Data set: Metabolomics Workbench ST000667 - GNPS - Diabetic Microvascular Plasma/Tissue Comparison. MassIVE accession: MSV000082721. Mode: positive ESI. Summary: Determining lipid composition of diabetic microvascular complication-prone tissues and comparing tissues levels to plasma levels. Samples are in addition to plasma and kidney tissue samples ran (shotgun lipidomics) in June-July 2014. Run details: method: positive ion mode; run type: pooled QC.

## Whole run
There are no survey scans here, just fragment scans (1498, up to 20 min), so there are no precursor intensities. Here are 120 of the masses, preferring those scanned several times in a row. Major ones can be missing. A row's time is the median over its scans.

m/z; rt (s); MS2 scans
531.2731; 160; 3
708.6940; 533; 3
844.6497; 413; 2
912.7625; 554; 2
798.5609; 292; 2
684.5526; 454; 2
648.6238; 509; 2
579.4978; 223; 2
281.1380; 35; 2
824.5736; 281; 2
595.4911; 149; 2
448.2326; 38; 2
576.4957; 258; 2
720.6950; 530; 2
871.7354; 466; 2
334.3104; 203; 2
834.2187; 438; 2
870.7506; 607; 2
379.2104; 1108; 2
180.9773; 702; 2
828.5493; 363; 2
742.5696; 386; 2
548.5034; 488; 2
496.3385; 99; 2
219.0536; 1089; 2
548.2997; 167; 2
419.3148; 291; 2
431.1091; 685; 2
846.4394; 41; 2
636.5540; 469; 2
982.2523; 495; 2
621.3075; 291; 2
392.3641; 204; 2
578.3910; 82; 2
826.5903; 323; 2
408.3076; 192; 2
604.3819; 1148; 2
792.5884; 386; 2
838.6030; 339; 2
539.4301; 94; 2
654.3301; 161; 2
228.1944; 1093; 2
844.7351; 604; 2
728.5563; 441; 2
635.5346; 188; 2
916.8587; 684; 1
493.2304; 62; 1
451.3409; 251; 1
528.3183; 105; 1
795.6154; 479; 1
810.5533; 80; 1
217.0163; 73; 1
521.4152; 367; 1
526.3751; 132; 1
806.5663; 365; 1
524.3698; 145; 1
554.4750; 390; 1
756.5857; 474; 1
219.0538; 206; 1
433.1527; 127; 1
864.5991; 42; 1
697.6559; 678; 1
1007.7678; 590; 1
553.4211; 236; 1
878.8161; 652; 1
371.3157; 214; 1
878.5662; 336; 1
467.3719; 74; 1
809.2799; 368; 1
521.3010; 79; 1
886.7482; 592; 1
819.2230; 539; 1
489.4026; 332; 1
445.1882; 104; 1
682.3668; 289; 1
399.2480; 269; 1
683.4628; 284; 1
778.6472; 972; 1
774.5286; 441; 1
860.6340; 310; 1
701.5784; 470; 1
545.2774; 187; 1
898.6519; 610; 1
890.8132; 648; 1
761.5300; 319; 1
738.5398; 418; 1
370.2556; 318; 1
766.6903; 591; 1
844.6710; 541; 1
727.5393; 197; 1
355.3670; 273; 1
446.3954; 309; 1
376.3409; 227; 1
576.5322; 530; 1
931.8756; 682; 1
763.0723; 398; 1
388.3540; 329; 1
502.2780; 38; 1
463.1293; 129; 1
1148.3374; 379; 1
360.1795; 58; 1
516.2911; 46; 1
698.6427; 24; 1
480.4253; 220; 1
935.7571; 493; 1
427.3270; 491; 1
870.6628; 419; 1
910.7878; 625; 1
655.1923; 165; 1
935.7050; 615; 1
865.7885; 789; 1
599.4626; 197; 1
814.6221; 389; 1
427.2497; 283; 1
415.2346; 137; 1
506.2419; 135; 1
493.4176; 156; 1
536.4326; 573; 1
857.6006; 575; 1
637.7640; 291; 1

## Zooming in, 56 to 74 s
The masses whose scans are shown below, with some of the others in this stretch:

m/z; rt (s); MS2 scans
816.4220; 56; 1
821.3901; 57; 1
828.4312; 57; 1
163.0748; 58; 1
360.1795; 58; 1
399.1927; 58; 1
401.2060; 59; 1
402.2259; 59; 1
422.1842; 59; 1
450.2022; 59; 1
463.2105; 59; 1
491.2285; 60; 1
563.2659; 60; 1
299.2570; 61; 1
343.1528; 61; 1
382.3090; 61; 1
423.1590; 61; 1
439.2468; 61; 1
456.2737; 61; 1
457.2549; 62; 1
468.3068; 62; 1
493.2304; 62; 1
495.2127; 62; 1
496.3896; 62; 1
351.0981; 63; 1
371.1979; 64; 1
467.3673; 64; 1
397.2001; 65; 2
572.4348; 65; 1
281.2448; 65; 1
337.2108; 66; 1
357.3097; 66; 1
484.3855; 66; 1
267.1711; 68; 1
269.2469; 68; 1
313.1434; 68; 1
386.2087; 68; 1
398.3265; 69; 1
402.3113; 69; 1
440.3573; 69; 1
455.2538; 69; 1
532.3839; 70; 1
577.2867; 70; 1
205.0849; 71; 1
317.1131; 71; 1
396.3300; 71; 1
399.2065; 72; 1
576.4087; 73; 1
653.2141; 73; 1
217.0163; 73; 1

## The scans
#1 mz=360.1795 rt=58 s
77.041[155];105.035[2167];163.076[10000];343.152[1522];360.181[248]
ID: Tentatively Di(propylene glycol) dibenzoate, CC(COCC(C)OC(=O)c1ccccc1)OC(=O)c1ccccc1 or a related isomer (C20H22O5, [M+NH4]+).
Peak assignments:
- 360.181 precursor
- 163.076 C10H11O2+
Candidates for C20H22O5 [M+NH4]+, with the chance of each:
- 40% Di(propylene glycol) dibenzoate, CC(COCC(C)OC(=O)c1ccccc1)OC(=O)c1ccccc1
- 8% 3-(3-benzoyloxypropoxy)propyl benzoate, O=C(OCCCOCCCOC(=O)c1ccccc1)c1ccccc1
- 4% 2-(2-benzoyloxypropoxy)propyl benzoate, CC(COC(=O)c1ccccc1)OCC(C)OC(=O)c1ccccc1
- 3% 2-(1-benzoyloxypropan-2-yloxy)propyl benzoate, CC(COC(=O)c1ccccc1)OC(C)COC(=O)c1ccccc1
- 45% not listed

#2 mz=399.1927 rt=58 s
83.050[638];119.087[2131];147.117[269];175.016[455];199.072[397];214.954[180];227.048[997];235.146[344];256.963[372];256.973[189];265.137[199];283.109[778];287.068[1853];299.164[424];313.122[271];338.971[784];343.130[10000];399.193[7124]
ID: Low-mass fragments fit 119.087 C9H11+, 83.050 C5H7O+. Ranked ion formulas (unconfirmed): C20H32O6P+ 0.16. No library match.

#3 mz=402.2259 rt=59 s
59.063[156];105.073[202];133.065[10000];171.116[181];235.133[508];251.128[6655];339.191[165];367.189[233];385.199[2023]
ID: Best ion formula, uncertain: C23H32NO5+.
Peak assignments:
- 251.128 C14H19O4+
- 235.133 C14H19O3+
- 133.065 C9H9O+

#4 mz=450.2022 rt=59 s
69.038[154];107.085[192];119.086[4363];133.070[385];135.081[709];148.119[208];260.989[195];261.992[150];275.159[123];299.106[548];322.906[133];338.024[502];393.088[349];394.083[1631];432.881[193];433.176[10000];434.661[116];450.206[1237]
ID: Low-mass fragments fit 119.086 C9H11+. Ranked ion formulas (unconfirmed): C20H33N3NaO5S+ 0.12. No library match.

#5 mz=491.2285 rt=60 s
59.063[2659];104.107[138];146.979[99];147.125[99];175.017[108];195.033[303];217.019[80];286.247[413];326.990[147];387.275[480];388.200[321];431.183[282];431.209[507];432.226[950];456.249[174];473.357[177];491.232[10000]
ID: Neutral losses: C2H4O2 to 431.209. Low-mass fragments fit 104.107 C5H14NO+. No confident formula. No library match.

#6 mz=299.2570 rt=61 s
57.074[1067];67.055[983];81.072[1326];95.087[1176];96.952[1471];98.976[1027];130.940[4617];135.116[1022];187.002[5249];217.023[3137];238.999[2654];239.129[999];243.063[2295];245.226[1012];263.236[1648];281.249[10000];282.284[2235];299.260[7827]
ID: Best ion formula, uncertain: C18H35O3+.

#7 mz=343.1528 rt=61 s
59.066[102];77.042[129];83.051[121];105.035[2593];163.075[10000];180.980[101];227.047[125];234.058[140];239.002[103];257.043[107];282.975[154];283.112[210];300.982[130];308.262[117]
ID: Elutes with scan 1, and the two masses fit one molecule, C20H22O5, as [M+NH4]+ there and [M+H]+ here. Tentatively Di(propylene glycol) dibenzoate, CC(COCC(C)OC(=O)c1ccccc1)OC(=O)c1ccccc1 (C20H22O5, [M+H]+). Likely class: Benzene and substituted derivatives.
Peak assignments:
- 163.075 C10H11O2+
- 105.035 C7H5O+
Candidates for C20H22O5 [M+H]+, with the chance of each:
- 68% Di(propylene glycol) dibenzoate, CC(COCC(C)OC(=O)c1ccccc1)OC(=O)c1ccccc1
- 9% 2-(2-benzoyloxypropoxy)propyl benzoate, CC(COC(=O)c1ccccc1)OCC(C)OC(=O)c1ccccc1
- 8% 3-(3-benzoyloxypropoxy)propyl benzoate, O=C(OCCCOCCCOC(=O)c1ccccc1)c1ccccc1
- 8% 2-(1-benzoyloxypropan-2-yloxy)propyl benzoate, CC(COC(=O)c1ccccc1)OC(C)COC(=O)c1ccccc1
- 7% not listed

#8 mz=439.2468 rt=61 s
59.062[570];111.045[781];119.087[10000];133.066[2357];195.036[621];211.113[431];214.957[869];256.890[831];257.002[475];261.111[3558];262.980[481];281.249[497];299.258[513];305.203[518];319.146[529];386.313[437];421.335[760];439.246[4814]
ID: Low-mass fragments fit 111.045 C6H7O2+, 59.062 C2H7N2+. No confident formula. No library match.

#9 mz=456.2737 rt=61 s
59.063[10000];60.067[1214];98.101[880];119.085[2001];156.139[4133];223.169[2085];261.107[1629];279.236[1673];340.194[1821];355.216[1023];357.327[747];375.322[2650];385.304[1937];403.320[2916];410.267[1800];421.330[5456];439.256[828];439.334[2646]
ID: Low-mass fragments fit 156.139 C9H18NO+, 119.085 C9H11+. No confident formula. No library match.

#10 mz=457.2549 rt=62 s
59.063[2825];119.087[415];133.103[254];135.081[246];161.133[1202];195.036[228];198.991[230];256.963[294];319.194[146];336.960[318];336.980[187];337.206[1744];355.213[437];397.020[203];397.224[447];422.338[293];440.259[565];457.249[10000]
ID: Low-mass fragments fit 161.133 C12H17+, 119.087 C9H11+. No confident formula. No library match.

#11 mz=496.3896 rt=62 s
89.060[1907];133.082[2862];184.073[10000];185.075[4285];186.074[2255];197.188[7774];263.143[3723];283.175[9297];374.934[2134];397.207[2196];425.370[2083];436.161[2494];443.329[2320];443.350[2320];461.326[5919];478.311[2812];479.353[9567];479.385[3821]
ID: Low-mass fragments fit 89.060 C4H9O2+. Commonly read as 89.060 (polyethylene glycol unit), though other structures fit. No confident formula. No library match.

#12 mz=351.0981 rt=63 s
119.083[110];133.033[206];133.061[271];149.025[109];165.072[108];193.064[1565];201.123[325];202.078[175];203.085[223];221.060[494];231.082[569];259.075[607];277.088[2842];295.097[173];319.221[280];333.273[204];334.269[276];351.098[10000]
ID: Best ion formula, uncertain: C19H20KO4+. This ion alone may not settle the call.
Peak assignments:
- 351.098 precursor
- 231.082 C17H11O+
- 221.060 C15H9O2+
- 193.064 C9H14KO2+

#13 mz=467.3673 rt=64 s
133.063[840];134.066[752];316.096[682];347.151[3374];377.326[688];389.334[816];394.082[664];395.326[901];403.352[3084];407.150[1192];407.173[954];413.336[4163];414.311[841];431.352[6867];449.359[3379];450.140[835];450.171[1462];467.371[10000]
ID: Neutral losses: H2O to 449.359, CH2O2 + H2O to 403.352. No confident formula. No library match.

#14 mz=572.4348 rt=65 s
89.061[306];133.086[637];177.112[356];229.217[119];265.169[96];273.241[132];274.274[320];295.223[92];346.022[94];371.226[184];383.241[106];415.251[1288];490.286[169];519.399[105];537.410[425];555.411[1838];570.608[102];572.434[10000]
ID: Neutral losses: NH3 to 555.411. Low-mass fragments fit 89.061 C4H9O2+. Commonly read as 89.061 (polyethylene glycol unit), though other structures fit. No confident formula. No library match.

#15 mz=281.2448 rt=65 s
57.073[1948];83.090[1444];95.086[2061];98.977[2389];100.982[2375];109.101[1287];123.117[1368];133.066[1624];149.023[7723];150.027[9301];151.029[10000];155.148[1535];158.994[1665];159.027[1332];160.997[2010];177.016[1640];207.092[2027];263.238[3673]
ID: No confident formula. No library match.

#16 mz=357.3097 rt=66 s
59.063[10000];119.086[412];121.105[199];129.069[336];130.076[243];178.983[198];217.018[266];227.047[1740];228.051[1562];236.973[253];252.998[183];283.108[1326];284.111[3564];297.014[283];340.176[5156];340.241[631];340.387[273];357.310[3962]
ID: Best ion formula, uncertain: C20H41N2O3+. This scan alone may not settle the call. Some main peaks are unassigned, so the spectrum may be mixed.

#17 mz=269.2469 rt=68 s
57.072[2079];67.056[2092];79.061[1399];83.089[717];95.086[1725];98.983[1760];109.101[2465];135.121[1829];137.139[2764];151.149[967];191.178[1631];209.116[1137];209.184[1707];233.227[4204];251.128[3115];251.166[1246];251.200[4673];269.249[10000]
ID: Best ion formula, uncertain: C17H33O2+.

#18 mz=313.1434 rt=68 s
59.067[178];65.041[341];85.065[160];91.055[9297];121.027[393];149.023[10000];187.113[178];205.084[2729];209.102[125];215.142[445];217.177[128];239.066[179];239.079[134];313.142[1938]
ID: [M+H]+ of C19H20O4; probably Benzyl butyl phthalate, CCCCOC(=O)c1ccccc1C(=O)OCc1ccccc1 or a near isomer. Likely class: Benzene and substituted derivatives.
Peak assignments:
- 313.142 precursor
- 149.023 C8H5O3+
- 91.055 C7H7+
Candidates for C19H20O4 [M+H]+, with the chance of each:
- 45% Benzyl butyl phthalate, CCCCOC(=O)c1ccccc1C(=O)OCc1ccccc1
- 55% not listed

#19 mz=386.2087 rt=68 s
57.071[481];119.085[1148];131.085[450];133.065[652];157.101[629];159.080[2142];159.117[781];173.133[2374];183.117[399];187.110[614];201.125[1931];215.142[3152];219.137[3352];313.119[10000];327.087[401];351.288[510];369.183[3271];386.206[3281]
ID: Low-mass fragments fit 173.133 C13H17+, 159.117 C12H15+. No confident formula. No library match.

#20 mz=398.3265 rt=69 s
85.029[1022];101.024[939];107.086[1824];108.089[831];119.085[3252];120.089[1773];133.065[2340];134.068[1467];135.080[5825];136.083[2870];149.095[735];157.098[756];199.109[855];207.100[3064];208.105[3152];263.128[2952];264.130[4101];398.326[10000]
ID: Best ion formula, uncertain: C23H44NO4+.

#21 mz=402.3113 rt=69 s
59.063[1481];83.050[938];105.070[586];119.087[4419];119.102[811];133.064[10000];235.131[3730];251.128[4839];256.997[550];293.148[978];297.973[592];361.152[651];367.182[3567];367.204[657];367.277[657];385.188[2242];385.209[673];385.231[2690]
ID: Low-mass fragments fit 119.087 C9H11+, 105.070 C8H9+, 83.050 C5H7O+. No confident formula. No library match.

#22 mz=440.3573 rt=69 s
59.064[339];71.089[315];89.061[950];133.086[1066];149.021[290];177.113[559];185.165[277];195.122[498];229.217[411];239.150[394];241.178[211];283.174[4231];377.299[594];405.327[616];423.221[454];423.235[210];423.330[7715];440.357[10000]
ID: Likely formula C22H46O7 ([M+NH4]+, ion C22H50NO7+). This scan alone may not settle the call.
Peak assignments:
- 440.357 precursor
- 423.330 C22H47O7+ (NH3 lost)
- 239.150 C10H23O6+
- 229.217 C14H29O2+
- 177.113 C8H17O4+
- 133.086 C6H13O3+
Candidates for C22H46O7 [M+NH4]+, with the chance of each:
- 35% CCCCCCCCCCOCCOCCOCCOCCOCCOCCO
- 4% CC(C)CCCCCCCOCCOCCOCCOCCOCCOCCO
- 61% not listed

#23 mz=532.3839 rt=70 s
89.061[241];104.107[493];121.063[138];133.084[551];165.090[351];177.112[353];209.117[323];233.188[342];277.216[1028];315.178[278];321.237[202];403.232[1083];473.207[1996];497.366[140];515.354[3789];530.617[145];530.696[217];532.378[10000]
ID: Low-mass fragments fit 104.107 C5H14NO+, 89.061 C4H9O2+. No confident formula. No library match.

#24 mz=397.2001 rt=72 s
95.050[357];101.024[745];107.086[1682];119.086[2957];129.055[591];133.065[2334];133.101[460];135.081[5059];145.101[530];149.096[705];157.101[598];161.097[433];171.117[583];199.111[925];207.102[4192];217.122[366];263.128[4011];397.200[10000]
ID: Best ion formula, uncertain: C24H29O5+.
Peak assignments:
- 397.200 precursor
- 263.128 C15H19O4+
- 217.122 C14H17O2+
- 207.102 C12H15O3+
- 171.117 C13H15+
- 161.097 C11H13O+
- 157.101 C12H13+
- 149.096 C10H13O+
- 145.101 C11H13+
- 135.081 C9H11O+
- 133.101 C10H13+
- 133.065 C9H9O+
- 129.055 C6H9O3+
- 119.086 C9H11+
- 107.086 C8H11+
- 101.024 C4H5O3+
- 95.050 C6H7O+
Candidates for C24H30O6 [M+H-H2O]+, with the chance of each:
- 10% Dimethyldibenzylidene sorbitol, Cc1ccc(C2OC3COC(c4ccc(C)c(C)c4)OC3C(C(O)CO)O2)cc1C
- 3% Cc1cc(C)cc(C2OC3COC(c4cc(C)cc(C)c4)OC3C(C(O)CO)O2)c1
- 87% not listed

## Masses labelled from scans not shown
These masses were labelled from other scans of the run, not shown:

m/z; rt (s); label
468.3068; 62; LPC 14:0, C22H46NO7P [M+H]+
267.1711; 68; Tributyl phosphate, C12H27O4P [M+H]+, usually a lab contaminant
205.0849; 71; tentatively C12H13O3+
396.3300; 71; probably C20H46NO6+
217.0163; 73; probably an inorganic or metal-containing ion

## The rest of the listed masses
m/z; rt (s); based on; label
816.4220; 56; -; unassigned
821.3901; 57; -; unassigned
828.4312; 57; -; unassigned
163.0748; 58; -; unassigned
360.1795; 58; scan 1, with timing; probably [M+NH4]+ of the molecule that gives 343.1528 (tentatively Di(propylene glycol) dibenzoate), usually a lab contaminant
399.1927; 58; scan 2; unassigned
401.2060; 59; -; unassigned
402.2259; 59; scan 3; tentatively C23H32NO5+
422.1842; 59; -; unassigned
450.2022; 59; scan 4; unassigned
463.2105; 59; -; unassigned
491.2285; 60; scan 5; unassigned
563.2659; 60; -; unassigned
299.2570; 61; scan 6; tentatively C18H35O3+
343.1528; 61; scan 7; tentatively Di(propylene glycol) dibenzoate, C20H22O5 [M+H]+, usually a lab contaminant
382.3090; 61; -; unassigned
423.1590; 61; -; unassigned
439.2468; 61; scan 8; unassigned
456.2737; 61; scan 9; unassigned
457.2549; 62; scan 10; unassigned
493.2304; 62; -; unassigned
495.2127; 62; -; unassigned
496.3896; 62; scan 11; unassigned
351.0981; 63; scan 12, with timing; probably [M+K]+ of the molecule that gives 313.1434 (likely Benzyl butyl phthalate or an isomer), usually a lab contaminant
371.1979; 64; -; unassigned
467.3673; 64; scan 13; unassigned
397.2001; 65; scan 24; tentatively C24H29O5+
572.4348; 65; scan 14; unassigned
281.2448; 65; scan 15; unassigned
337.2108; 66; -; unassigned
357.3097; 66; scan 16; tentatively C20H41N2O3+ (the spectrum may be mixed)
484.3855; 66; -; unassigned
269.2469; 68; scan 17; tentatively C17H33O2+
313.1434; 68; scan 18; likely Benzyl butyl phthalate or an isomer, C19H20O4 [M+H]+, usually a lab contaminant
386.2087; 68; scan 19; unassigned
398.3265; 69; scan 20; tentatively C23H44NO4+
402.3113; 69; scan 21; unassigned
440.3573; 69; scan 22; probably C22H46O7 [M+NH4]+
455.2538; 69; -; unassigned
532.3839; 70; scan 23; unassigned
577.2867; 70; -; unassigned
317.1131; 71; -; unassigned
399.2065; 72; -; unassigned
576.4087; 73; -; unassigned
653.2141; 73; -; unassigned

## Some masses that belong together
- At 61 s, 2 masses probably come from one molecule, tentatively Di(propylene glycol) dibenzoate (C20H22O5), usually a lab contaminant: 343.1528 [M+H]+ and 360.1795 [M+NH4]+.
- At 68 s, 2 masses probably come from one molecule, likely Benzyl butyl phthalate or an isomer (C19H20O4), usually a lab contaminant: 313.1434 [M+H]+ and 351.0981 [M+K]+.